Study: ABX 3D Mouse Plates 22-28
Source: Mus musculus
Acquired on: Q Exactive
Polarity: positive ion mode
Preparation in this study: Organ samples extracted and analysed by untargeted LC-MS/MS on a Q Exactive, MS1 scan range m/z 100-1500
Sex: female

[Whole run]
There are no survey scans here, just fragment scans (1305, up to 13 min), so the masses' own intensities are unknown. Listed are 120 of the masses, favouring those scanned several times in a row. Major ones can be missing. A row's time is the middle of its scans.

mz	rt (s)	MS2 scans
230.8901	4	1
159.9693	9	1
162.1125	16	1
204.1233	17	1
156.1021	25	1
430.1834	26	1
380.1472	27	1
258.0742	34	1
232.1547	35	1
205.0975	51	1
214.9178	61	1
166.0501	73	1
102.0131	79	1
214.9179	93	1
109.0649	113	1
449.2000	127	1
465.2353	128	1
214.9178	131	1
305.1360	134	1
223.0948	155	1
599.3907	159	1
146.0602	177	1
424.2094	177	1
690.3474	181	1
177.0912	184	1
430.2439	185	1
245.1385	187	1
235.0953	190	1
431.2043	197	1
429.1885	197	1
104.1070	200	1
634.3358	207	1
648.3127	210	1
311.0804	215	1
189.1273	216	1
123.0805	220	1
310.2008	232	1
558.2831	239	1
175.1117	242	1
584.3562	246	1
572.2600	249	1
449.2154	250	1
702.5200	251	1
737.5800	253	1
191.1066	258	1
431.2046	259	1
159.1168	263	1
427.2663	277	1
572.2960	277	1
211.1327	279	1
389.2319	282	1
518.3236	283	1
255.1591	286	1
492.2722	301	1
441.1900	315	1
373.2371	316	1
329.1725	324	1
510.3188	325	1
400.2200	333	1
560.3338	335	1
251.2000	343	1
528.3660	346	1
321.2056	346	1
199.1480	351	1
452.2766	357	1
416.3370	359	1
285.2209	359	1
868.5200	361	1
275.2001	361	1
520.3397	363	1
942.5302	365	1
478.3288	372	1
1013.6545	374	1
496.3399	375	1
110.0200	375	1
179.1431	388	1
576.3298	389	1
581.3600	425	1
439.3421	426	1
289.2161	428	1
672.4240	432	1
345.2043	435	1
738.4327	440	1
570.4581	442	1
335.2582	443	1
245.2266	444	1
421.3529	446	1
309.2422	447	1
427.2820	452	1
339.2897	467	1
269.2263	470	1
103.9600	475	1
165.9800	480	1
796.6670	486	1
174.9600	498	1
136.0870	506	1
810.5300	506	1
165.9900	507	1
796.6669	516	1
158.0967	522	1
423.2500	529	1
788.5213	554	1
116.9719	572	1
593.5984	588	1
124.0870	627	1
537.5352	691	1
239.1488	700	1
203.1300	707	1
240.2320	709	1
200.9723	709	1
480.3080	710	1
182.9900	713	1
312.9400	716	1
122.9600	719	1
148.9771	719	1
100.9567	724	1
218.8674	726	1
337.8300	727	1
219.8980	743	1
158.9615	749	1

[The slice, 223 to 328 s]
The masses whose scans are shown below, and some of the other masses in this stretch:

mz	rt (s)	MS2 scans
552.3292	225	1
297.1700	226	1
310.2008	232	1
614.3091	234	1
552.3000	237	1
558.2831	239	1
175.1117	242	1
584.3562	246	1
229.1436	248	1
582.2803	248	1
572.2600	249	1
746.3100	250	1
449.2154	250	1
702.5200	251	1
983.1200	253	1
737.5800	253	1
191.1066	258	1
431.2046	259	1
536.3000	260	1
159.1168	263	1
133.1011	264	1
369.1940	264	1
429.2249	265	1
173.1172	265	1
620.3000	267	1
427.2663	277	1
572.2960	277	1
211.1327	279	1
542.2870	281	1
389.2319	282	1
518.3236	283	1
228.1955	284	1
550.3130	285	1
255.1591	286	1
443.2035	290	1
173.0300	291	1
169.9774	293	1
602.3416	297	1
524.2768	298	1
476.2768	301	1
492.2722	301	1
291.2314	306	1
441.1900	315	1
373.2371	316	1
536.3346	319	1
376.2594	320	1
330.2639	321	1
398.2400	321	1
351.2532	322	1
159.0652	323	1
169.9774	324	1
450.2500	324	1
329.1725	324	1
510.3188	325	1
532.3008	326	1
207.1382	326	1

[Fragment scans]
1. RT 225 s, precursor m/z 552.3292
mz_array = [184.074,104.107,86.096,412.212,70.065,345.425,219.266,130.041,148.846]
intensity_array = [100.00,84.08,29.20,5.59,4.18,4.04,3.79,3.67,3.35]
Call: Tentatively the lipid LPC 18:2;O2 (C26H50NO9P, [M+H]+). (p = 0.90)

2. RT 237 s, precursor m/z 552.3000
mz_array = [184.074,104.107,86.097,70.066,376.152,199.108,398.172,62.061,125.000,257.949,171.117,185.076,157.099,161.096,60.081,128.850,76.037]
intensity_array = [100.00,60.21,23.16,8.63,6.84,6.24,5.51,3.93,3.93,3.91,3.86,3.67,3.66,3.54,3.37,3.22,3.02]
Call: Low-mass fragments fit 104.107 C5H14NO+, 86.097 C5H12N+, 70.066 C4H8N+. Possible markers: 104.107 (choline).

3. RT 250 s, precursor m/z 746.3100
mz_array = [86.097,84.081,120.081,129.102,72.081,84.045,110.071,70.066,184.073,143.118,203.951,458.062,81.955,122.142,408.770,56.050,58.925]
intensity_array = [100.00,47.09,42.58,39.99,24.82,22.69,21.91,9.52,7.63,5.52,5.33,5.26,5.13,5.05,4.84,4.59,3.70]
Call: Low-mass fragments fit 129.102 C6H13N2O+, 120.081 C8H10N+, 86.097 C5H12N+, 84.081 C5H10N+, 72.081 C4H10N+. Possible markers: 120.081 (phenylalanine immonium), 84.081 (lysine or pipecolate immonium).

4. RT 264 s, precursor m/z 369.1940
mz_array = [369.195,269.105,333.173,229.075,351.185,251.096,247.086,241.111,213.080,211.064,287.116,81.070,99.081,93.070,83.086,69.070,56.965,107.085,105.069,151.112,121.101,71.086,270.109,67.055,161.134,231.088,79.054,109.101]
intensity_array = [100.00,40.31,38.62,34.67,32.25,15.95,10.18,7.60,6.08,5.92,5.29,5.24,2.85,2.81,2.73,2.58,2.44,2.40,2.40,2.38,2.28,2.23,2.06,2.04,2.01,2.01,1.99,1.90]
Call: The ion is best explained as C16H33O7S+.

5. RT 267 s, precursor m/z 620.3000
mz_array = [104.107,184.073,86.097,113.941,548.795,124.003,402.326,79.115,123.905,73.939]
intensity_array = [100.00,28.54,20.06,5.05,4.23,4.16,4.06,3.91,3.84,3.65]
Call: Low-mass fragments fit 104.107 C5H14NO+, 86.097 C5H12N+. Possible markers: 104.107 (choline). Tentative formulas, best first: C39H42NO6+ 0.22.

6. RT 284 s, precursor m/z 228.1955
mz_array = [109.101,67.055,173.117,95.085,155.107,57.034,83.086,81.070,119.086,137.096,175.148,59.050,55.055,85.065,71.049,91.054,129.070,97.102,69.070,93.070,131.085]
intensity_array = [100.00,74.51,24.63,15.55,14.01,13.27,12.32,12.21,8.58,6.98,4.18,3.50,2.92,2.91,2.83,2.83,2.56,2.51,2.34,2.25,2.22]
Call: The ion is C13H26NO2+. A better scan would help confirm this. (p = 0.95)

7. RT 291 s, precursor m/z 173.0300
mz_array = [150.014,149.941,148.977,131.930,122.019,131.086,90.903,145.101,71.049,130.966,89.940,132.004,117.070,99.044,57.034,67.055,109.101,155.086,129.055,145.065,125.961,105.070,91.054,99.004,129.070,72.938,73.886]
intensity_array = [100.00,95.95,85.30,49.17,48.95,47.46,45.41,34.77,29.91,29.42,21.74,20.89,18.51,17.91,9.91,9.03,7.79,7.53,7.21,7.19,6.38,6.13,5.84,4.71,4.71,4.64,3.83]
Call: Likely inorganic or metal-containing ion. (p = 0.80)

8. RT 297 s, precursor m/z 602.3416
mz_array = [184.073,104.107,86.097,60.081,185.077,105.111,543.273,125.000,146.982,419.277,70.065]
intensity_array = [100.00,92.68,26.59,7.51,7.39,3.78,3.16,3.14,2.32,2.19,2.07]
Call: The ion is C28H54NNaO9P+. Another ion of the same compound would help confirm this. (p = 0.97)

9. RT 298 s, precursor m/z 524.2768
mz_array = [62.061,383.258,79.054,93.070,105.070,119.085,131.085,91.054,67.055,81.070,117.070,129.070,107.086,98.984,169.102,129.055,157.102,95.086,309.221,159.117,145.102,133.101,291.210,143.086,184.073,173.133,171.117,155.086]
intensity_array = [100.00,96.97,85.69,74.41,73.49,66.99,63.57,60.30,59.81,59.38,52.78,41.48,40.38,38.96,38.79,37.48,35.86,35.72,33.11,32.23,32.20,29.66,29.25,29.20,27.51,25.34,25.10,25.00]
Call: C27H43NO7P+ fits the precursor's mass; [M+H]+ of C27H42NO7P. Structure not assigned.

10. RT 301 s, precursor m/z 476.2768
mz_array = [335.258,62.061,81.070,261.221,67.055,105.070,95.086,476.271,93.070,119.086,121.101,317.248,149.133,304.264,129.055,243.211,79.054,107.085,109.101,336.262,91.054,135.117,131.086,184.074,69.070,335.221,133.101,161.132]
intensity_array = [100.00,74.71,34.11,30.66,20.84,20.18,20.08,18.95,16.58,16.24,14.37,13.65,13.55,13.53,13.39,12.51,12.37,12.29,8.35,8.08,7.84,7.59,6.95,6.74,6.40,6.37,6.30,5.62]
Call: The ion is C23H43NO7P+. (p = 1.00)

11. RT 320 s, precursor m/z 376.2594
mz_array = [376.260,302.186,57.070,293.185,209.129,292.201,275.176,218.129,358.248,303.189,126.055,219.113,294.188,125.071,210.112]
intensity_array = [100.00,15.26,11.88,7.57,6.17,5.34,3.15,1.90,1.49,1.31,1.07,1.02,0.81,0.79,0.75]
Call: Likely CC(C)(C)C(=O)Nc1cc(NC(=O)C(C)(C)C)cc(NC(=O)C(C)(C)C)c1 (C21H33N3O3, [M+H]+). (p = 0.74).
Possible structures for C21H33N3O3 [M+H]+ (probability): CC(C)(C)C(=O)Nc1cc(NC(=O)C(C)(C)C)cc(NC(=O)C(C)(C)C)c1: 0.74 | something else: 0.26

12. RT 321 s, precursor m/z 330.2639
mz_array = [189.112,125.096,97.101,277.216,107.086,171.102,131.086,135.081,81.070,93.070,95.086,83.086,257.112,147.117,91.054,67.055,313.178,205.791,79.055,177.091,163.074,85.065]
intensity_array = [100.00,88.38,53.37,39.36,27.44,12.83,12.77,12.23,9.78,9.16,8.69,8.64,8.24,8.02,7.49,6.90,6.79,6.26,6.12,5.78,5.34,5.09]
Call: C18H36NO4+; most likely C18H32O4 as [M+NH4]+. No structure assigned. (p = 0.72).
Possible structures for C18H32O4 [M+NH4]+ (probability): 9-[(Z)-non-2-enoxy]-9-oxononanoic acid, CCCCCCC=CCOC(=O)CCCCCCCC(=O)O: 0.49 | something else: 0.51

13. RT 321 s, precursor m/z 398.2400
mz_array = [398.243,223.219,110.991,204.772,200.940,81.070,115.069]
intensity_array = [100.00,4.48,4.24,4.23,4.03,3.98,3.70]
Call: Comes out with scan 11, and together they fit one molecule, C21H33N3O3, as [M+H]+ there and [M+Na]+ here. That would make the ion C21H33N3NaO3+.

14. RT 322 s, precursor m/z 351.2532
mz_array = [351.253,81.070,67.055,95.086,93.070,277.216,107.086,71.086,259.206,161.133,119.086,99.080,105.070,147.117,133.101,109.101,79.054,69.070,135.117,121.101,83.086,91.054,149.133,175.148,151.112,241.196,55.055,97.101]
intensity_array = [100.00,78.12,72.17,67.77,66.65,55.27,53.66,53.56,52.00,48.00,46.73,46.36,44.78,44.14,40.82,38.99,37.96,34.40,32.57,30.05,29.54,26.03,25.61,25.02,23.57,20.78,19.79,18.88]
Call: Tentatively the lipid MG 18:3;O (C21H36O5, [M+H-H2O]+). (p = 0.65)

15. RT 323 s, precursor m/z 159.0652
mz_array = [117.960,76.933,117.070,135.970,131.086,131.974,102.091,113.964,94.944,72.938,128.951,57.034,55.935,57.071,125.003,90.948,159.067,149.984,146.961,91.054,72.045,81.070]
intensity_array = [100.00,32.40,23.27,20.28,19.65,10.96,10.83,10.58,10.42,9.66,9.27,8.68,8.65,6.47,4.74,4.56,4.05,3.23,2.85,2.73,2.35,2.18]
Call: Ion formula probably C7H11O4+. A better scan would help confirm this. Much of the strong signal is not assigned to this ion.

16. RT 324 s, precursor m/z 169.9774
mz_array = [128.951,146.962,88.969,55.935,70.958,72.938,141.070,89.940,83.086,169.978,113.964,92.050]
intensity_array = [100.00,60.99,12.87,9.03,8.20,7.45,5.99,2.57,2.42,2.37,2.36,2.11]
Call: Likely inorganic or metal-containing ion. (p = 0.80)

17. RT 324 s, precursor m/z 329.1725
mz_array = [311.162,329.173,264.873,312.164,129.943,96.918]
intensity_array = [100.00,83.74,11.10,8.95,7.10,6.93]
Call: Precursor loses H2O to 311.162. Ion formula probably C18H26NaO4+. (p = 0.64).
Possible structures for C18H26O4 [M+Na]+ (probability): Compactin diol lactone, CC1C=CC2=CCCC(O)C2C1CCC1CC(O)CC(=O)O1: 0.11 | something else: 0.89

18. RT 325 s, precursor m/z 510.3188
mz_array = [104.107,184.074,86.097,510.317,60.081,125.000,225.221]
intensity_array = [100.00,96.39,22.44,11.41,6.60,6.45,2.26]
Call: Tentatively the lipid LPC 16:1;O (C24H48NO8P, [M+H]+). (p = 0.95)

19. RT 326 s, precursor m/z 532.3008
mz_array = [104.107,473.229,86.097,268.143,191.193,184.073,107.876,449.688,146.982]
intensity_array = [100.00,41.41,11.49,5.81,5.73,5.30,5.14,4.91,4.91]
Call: Elutes with scan 18, and the two masses fit one molecule, C24H48NO8P, as [M+H]+ there and [M+Na]+ here. That would make the ion C24H48NNaO8P+.

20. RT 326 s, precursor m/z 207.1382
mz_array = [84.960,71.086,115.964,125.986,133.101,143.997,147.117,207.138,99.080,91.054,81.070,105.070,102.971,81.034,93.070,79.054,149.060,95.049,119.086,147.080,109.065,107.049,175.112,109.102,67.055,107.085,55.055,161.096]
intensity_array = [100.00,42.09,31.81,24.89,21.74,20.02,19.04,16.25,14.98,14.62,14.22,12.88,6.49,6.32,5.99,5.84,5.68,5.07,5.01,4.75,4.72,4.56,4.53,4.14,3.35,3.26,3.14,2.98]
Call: Precursor loses C2H4O2 to 147.117. Ion formula probably C13H19O2+. A better scan would help confirm this. Much of the strong signal is not assigned to this ion.

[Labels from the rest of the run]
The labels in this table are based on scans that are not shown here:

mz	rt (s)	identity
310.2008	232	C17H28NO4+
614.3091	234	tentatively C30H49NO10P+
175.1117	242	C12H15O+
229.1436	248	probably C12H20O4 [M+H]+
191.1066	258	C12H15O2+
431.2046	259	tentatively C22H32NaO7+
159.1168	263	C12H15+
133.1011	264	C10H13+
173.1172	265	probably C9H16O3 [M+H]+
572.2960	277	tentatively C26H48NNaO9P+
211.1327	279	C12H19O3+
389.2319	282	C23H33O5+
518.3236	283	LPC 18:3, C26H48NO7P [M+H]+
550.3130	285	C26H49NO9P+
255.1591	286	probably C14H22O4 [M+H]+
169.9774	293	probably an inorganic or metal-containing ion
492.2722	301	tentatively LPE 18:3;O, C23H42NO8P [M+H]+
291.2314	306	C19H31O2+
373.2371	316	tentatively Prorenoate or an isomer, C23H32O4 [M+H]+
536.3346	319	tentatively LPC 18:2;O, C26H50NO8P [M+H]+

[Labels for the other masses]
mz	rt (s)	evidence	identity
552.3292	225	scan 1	tentatively LPC 18:2;O2, C26H50NO9P [M+H]+
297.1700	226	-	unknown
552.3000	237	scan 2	unknown
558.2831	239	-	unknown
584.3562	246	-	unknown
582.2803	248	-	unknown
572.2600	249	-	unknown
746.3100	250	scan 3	unknown
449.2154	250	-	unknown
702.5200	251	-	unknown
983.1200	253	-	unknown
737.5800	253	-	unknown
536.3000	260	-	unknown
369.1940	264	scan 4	C16H33O7S+
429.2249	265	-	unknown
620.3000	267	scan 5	unknown
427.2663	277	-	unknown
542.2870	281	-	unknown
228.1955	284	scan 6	probably C13H26NO2+
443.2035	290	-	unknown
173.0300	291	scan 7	probably an inorganic or metal-containing ion
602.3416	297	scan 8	probably C28H54NNaO9P+
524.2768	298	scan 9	probably C27H42NO7P [M+H]+
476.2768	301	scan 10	C23H43NO7P+
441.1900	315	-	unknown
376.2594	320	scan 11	likely CC(C)(C)C(=O)Nc1cc(NC(=O)C(C)(C)C)cc(NC(=O)C(C)(C)C)c1, C21H33N3O3 [M+H]+, usually a lab contaminant
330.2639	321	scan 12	probably C18H32O4 [M+NH4]+
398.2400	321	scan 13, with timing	probably [M+Na]+ of the molecule that gives 376.2594 (C21H33N3O3), usually a lab contaminant
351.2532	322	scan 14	tentatively MG 18:3;O, C21H36O5 [M+H-H2O]+
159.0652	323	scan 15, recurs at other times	tentatively C7H11O4+ (the spectrum may be mixed) (perhaps background, or a peak's tail)
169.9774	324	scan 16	probably an inorganic or metal-containing ion
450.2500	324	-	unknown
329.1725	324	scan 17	tentatively C18H26NaO4+
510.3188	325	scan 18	tentatively LPC 16:1;O, C24H48NO8P [M+H]+
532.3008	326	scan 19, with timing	probably [M+Na]+ of the molecule that gives 510.3188 (tentatively LPC 16:1;O)
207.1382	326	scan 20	tentatively C13H19O2+ (the spectrum may be mixed)

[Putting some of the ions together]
- At 320 s, 2 masses probably come from one molecule, likely CC(C)(C)C(=O)Nc1cc(NC(=O)C(C)(C)C)cc(NC(=O)C(C)(C)C)c1 (C21H33N3O3), usually a lab contaminant: 376.2594 [M+H]+ and 398.2400 [M+Na]+.
- At 325 s, 2 masses probably come from one molecule, tentatively LPC 16:1;O (C24H48NO8P): 510.3188 [M+H]+ and 532.3008 [M+Na]+.